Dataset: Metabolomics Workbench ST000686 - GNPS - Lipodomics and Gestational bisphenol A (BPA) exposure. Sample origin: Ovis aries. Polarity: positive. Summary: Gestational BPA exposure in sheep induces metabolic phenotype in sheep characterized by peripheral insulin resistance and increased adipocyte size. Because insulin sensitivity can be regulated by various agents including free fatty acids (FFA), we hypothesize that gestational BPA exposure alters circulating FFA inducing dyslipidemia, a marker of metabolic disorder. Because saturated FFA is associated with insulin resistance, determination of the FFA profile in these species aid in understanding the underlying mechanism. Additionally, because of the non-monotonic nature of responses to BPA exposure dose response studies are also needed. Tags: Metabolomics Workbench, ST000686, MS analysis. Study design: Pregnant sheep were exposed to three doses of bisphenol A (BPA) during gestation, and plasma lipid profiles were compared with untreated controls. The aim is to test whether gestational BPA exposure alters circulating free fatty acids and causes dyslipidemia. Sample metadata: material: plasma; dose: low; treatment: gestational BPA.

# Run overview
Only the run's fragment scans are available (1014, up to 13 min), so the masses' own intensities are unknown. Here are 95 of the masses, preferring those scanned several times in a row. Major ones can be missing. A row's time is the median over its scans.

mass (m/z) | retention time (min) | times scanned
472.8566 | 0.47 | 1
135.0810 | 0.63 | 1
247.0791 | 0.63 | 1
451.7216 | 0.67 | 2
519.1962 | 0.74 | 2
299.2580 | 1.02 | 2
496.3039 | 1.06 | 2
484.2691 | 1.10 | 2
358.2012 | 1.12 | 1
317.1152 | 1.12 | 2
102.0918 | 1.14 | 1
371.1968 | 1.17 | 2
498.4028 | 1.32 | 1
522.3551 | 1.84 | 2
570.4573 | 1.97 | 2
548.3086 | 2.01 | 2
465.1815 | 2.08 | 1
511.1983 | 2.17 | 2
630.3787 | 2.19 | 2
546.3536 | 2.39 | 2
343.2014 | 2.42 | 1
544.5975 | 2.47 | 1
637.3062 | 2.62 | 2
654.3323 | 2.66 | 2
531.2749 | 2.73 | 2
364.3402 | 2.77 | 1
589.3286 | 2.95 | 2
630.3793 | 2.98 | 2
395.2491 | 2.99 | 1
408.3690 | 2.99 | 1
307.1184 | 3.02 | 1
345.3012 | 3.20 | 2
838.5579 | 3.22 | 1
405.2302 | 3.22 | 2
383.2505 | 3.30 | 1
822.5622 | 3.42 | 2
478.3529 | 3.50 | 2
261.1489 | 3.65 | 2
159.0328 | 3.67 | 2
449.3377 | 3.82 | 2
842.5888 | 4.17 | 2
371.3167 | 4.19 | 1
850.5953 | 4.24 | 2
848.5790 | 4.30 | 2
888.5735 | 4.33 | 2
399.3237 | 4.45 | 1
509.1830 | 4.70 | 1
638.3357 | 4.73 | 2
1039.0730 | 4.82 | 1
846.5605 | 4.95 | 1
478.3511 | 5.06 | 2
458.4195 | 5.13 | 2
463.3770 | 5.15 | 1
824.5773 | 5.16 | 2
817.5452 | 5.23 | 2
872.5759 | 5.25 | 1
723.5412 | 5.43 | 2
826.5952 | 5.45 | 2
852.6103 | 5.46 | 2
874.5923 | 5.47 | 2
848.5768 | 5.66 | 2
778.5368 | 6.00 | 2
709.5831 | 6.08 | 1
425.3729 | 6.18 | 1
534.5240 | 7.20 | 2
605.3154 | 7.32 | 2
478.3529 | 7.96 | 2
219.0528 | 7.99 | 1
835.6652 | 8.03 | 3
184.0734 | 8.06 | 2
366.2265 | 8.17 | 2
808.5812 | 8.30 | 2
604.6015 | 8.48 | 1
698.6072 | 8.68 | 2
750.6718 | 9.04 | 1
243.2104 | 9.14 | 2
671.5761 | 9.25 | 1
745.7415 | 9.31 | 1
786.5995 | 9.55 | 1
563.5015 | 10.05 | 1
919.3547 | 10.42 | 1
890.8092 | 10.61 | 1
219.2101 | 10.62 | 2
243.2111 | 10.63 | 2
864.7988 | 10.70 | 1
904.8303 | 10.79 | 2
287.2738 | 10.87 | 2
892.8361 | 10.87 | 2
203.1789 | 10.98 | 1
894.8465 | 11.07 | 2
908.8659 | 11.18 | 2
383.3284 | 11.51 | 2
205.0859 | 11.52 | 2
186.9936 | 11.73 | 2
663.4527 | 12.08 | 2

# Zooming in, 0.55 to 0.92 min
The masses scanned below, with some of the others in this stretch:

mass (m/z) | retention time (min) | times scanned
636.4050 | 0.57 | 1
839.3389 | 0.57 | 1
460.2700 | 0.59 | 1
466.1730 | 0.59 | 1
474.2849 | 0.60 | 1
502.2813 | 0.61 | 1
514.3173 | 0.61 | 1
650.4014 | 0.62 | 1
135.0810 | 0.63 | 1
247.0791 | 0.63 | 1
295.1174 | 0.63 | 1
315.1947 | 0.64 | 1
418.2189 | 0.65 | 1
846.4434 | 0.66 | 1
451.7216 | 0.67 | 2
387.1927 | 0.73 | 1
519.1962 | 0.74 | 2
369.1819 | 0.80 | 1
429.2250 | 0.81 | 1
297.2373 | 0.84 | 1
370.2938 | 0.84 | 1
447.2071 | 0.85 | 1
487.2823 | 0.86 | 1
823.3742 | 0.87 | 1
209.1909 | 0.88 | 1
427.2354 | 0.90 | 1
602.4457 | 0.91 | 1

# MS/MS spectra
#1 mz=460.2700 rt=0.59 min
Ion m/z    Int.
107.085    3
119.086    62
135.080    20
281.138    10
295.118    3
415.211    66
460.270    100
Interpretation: Ion formula probably C26H38NO6+.
Peak assignments: 460.270: precursor | 415.211: C24H31O6+ (loss of C2H7N) | 295.118: C15H19O6+ | 281.138: C15H21O5+ | 135.080: C9H11O+ | 119.086: C9H11+ | 107.085: C8H11+

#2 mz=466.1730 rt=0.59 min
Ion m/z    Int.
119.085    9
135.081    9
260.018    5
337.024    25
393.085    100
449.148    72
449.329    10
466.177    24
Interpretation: Losses from the precursor: NH3 to 449.148. Low-mass fragments fit 135.081 C9H11O+, 119.085 C9H11+. Ranked ion formulas (unconfirmed): C26H25N3NaO4+, score 0.20. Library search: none.

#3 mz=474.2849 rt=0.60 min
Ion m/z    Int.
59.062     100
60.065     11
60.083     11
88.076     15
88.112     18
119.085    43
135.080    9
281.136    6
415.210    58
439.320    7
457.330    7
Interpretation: Losses from the precursor: C3H9N to 415.210. Low-mass fragments fit 88.112 C5H14N+, 88.076 C4H10NO+. No confident formula. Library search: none.

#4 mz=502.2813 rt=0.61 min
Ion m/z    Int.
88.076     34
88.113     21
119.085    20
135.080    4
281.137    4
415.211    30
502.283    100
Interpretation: Low-mass fragments fit 119.085 C9H11+, 88.113 C5H14N+, 88.076 C4H10NO+. Ranked ion formulas (unconfirmed): C28H40NO7+, score 0.28. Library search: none.

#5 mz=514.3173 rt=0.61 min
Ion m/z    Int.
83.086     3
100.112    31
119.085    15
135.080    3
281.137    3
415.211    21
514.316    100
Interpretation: Low-mass fragments fit 119.085 C9H11+, 100.112 C6H14N+, 83.086 C6H11+. Ranked ion formulas (unconfirmed): C30H44NO6+, score 0.33. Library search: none.

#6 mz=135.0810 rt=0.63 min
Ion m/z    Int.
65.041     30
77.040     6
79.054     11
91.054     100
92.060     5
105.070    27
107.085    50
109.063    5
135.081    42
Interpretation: Likely formula C9H10O ([M+H]+, ion C9H11O+).
Structure candidates for C9H10O [M+H]+, most likely first: 3,4-Dimethylbenzaldehyde, Cc1ccc(C=O)cc1C 0.10 | 2,4-Dimethylbenzaldehyde, Cc1ccc(C=O)c(C)c1 0.10 | something else 0.80
Peak assignments: 135.081: precursor | 107.085: C8H11+ (loss of CO) | 105.070: C8H9+ (loss of CH2O) | 91.054: C7H7+ (loss of C2H4O) | 79.054: C6H7+ (loss of C3H4O)

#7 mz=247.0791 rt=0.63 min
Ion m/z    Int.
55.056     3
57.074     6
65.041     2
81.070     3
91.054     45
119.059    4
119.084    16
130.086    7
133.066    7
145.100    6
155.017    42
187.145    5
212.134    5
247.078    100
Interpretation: Ion formula probably C14H15O2S+. Likely class: Benzene and substituted derivatives.
Structure candidates for C14H14O2S [M+H]+, most likely first: 1-methyl-4-(4-methylphenyl)sulfonylbenzene, Cc1ccc(S(=O)(=O)c2ccc(C)cc2)cc1 0.38 | something else 0.62
Peak assignments: 247.078: precursor | 155.017: C7H7O2S+ (loss of C7H8) | 145.100: C11H13+ | 133.066: C9H9O+ | 119.084: C9H11+ | 91.054: C7H7+ | 81.070: C6H9+

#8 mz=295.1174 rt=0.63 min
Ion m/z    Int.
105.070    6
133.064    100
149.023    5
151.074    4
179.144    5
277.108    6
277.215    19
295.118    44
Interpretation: Ion formula C15H19O6+; adduct and structure open. A better scan would help confirm this.
Peak assignments: 295.118: precursor | 277.108: C15H17O5+ (loss of H2O) | 179.144: C12H19O+ | 149.023: C8H5O3+ | 133.064: C9H9O+ | 105.070: C8H9+

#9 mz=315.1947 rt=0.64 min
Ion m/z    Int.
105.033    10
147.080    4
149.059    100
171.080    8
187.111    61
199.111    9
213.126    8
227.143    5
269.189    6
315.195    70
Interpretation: Ion formula C20H27O3+; adduct and structure open.
Peak assignments: 315.195: precursor | 269.189: C19H25O+ (loss of CH2O2) | 227.143: C16H19O+ (loss of C4H8O2) | 213.126: C15H17O+ | 199.111: C14H15O+ | 187.111: C13H15O+ | 171.080: C12H11O+ | 149.059: C9H9O2+ | 147.080: C10H11O+ | 105.033: C7H5O+

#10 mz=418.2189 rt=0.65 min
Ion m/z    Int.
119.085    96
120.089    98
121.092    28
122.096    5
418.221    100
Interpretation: Low-mass fragments fit 119.085 C9H11+. Ranked ion formulas (unconfirmed): C18H32N3O8+, score 0.35. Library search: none.

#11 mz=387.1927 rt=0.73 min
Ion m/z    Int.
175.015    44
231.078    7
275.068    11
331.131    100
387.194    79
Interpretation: Ion formula probably C21H27N2O5+. Another ion of the same compound would help confirm this.
Peak assignments: 387.194: precursor | 331.131: C17H19N2O5+ (loss of C4H8) | 275.068: C13H11N2O5+ | 231.078: C12H11N2O3+

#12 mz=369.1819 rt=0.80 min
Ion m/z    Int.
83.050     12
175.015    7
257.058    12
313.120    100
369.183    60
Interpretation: Ion formula probably C21H25N2O4+.
Peak assignments: 369.183: precursor | 313.120: C17H17N2O4+ (loss of C4H8) | 257.058: C13H9N2O4+ | 83.050: C5H7O+

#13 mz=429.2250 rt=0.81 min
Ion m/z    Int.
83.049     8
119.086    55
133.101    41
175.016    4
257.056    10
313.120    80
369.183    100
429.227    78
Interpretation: Likely formula C25H32O6 ([M+H]+, ion C25H33O6+).
Structure candidates for C25H32O6 [M+H]+, most likely first: Cc1ccc(C2OC3COC(c4ccc(C(C)C)cc4)OC3C(C(O)CO)O2)cc1C 0.12 | Cc1ccc(C2OCC3OC(c4ccc(C(C)C)cc4)OC(C(O)CO)C3O2)cc1C 0.06 | something else 0.82
Peak assignments: 429.227: precursor | 313.120: C22H17O2+ | 133.101: C10H13+ | 119.086: C9H11+ | 83.049: C5H7O+

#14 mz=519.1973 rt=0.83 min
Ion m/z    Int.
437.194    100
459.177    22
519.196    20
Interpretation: Losses from the precursor: C2H4O2 to 459.177. Ranked ion formulas (unconfirmed): C25H31N2O10+, score 0.15. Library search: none.

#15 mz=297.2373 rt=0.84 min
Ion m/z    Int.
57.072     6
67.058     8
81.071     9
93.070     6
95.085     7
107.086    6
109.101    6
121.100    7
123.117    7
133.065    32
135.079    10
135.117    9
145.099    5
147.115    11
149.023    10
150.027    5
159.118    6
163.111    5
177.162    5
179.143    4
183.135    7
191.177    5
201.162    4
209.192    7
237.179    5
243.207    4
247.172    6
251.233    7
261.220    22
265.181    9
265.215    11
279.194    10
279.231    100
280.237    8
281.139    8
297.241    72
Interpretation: Low-mass fragments fit 135.117 C10H15+, 123.117 C9H15+, 109.101 C8H13+, 107.086 C8H11+, 93.070 C7H9+. No confident formula. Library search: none.

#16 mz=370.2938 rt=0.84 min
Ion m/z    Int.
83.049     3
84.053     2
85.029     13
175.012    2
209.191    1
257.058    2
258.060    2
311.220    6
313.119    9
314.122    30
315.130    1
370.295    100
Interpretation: [M+H]+ of CAR 14:1, C21H39NO4 (rule-based lipid annotation).
Peak assignments: 370.295: precursor | 311.220: C18H31O4+ (loss of C3H9N) | 209.191: C14H25O+ | 85.029: C4H5O2+ | 83.049: C5H7O+

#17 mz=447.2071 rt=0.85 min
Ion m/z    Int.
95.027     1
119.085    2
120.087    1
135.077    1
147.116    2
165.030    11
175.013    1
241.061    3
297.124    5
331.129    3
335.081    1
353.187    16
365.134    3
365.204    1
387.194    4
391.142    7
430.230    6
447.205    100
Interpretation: Losses from the precursor: C4H8 to 391.142. Low-mass fragments fit 119.085 C9H11+. Ranked ion formulas (unconfirmed): C22H31N4O4S+, score 0.09. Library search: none.

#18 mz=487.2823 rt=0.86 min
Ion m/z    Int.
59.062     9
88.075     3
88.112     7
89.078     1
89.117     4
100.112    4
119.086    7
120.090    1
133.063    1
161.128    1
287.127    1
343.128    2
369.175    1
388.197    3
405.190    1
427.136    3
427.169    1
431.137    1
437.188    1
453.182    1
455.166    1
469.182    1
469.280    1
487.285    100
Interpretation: Low-mass fragments fit 119.086 C9H11+, 100.112 C6H14N+, 88.112 C5H14N+, 88.075 C4H10NO+. No confident formula. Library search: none.

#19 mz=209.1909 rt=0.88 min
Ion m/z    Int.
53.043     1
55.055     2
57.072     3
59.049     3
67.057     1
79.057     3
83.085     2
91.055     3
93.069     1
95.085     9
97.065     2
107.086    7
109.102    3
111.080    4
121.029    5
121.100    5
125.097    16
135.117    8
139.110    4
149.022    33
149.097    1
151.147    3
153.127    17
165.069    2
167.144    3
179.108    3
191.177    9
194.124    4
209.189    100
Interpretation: Likely formula C14H24O ([M+H]+, ion C14H25O+).
Peak assignments: 209.189: precursor | 167.144: C11H19O+ (loss of C3H6) | 153.127: C10H17O+ (loss of C4H8) | 151.147: C11H19+ (loss of C3H6O) | 135.117: C10H15+ (loss of C4H10O) | 125.097: C8H13O+ (loss of C6H12) | 121.100: C9H13+ (loss of C5H12O) | 111.080: C7H11O+ (loss of C7H14) | 109.102: C8H13+ | 107.086: C8H11+ | 97.065: C6H9O+ | 95.085: C7H11+ | 93.069: C7H9+ | 91.055: C7H7+ | 83.085: C6H11+ | 59.049: C3H7O+ | 55.055: C4H7+

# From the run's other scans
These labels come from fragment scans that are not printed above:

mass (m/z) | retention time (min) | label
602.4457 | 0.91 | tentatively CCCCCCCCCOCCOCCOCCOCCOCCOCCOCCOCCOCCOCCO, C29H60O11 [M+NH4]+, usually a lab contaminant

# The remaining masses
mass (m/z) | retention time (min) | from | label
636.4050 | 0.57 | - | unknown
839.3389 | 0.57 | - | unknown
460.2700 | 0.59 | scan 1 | tentatively C26H38NO6+
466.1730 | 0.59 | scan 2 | unknown
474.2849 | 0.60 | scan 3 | unknown
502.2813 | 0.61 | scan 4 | unknown
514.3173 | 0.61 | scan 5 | unknown
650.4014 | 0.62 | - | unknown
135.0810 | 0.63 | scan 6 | probably C9H10O [M+H]+
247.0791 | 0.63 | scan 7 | tentatively C14H15O2S+
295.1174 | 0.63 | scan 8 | probably C15H19O6+
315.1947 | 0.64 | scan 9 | C20H27O3+
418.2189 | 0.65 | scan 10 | unknown
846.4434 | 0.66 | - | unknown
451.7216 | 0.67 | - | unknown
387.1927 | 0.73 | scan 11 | tentatively C21H27N2O5+
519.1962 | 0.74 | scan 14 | unknown
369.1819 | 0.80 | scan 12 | tentatively C21H25N2O4+
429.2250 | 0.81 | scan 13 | probably C25H32O6 [M+H]+
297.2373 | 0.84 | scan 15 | unknown
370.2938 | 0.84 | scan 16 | CAR 14:1, C21H39NO4 [M+H]+
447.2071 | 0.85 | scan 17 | unknown
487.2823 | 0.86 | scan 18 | unknown
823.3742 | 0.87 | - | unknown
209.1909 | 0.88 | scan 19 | probably C14H24O [M+H]+
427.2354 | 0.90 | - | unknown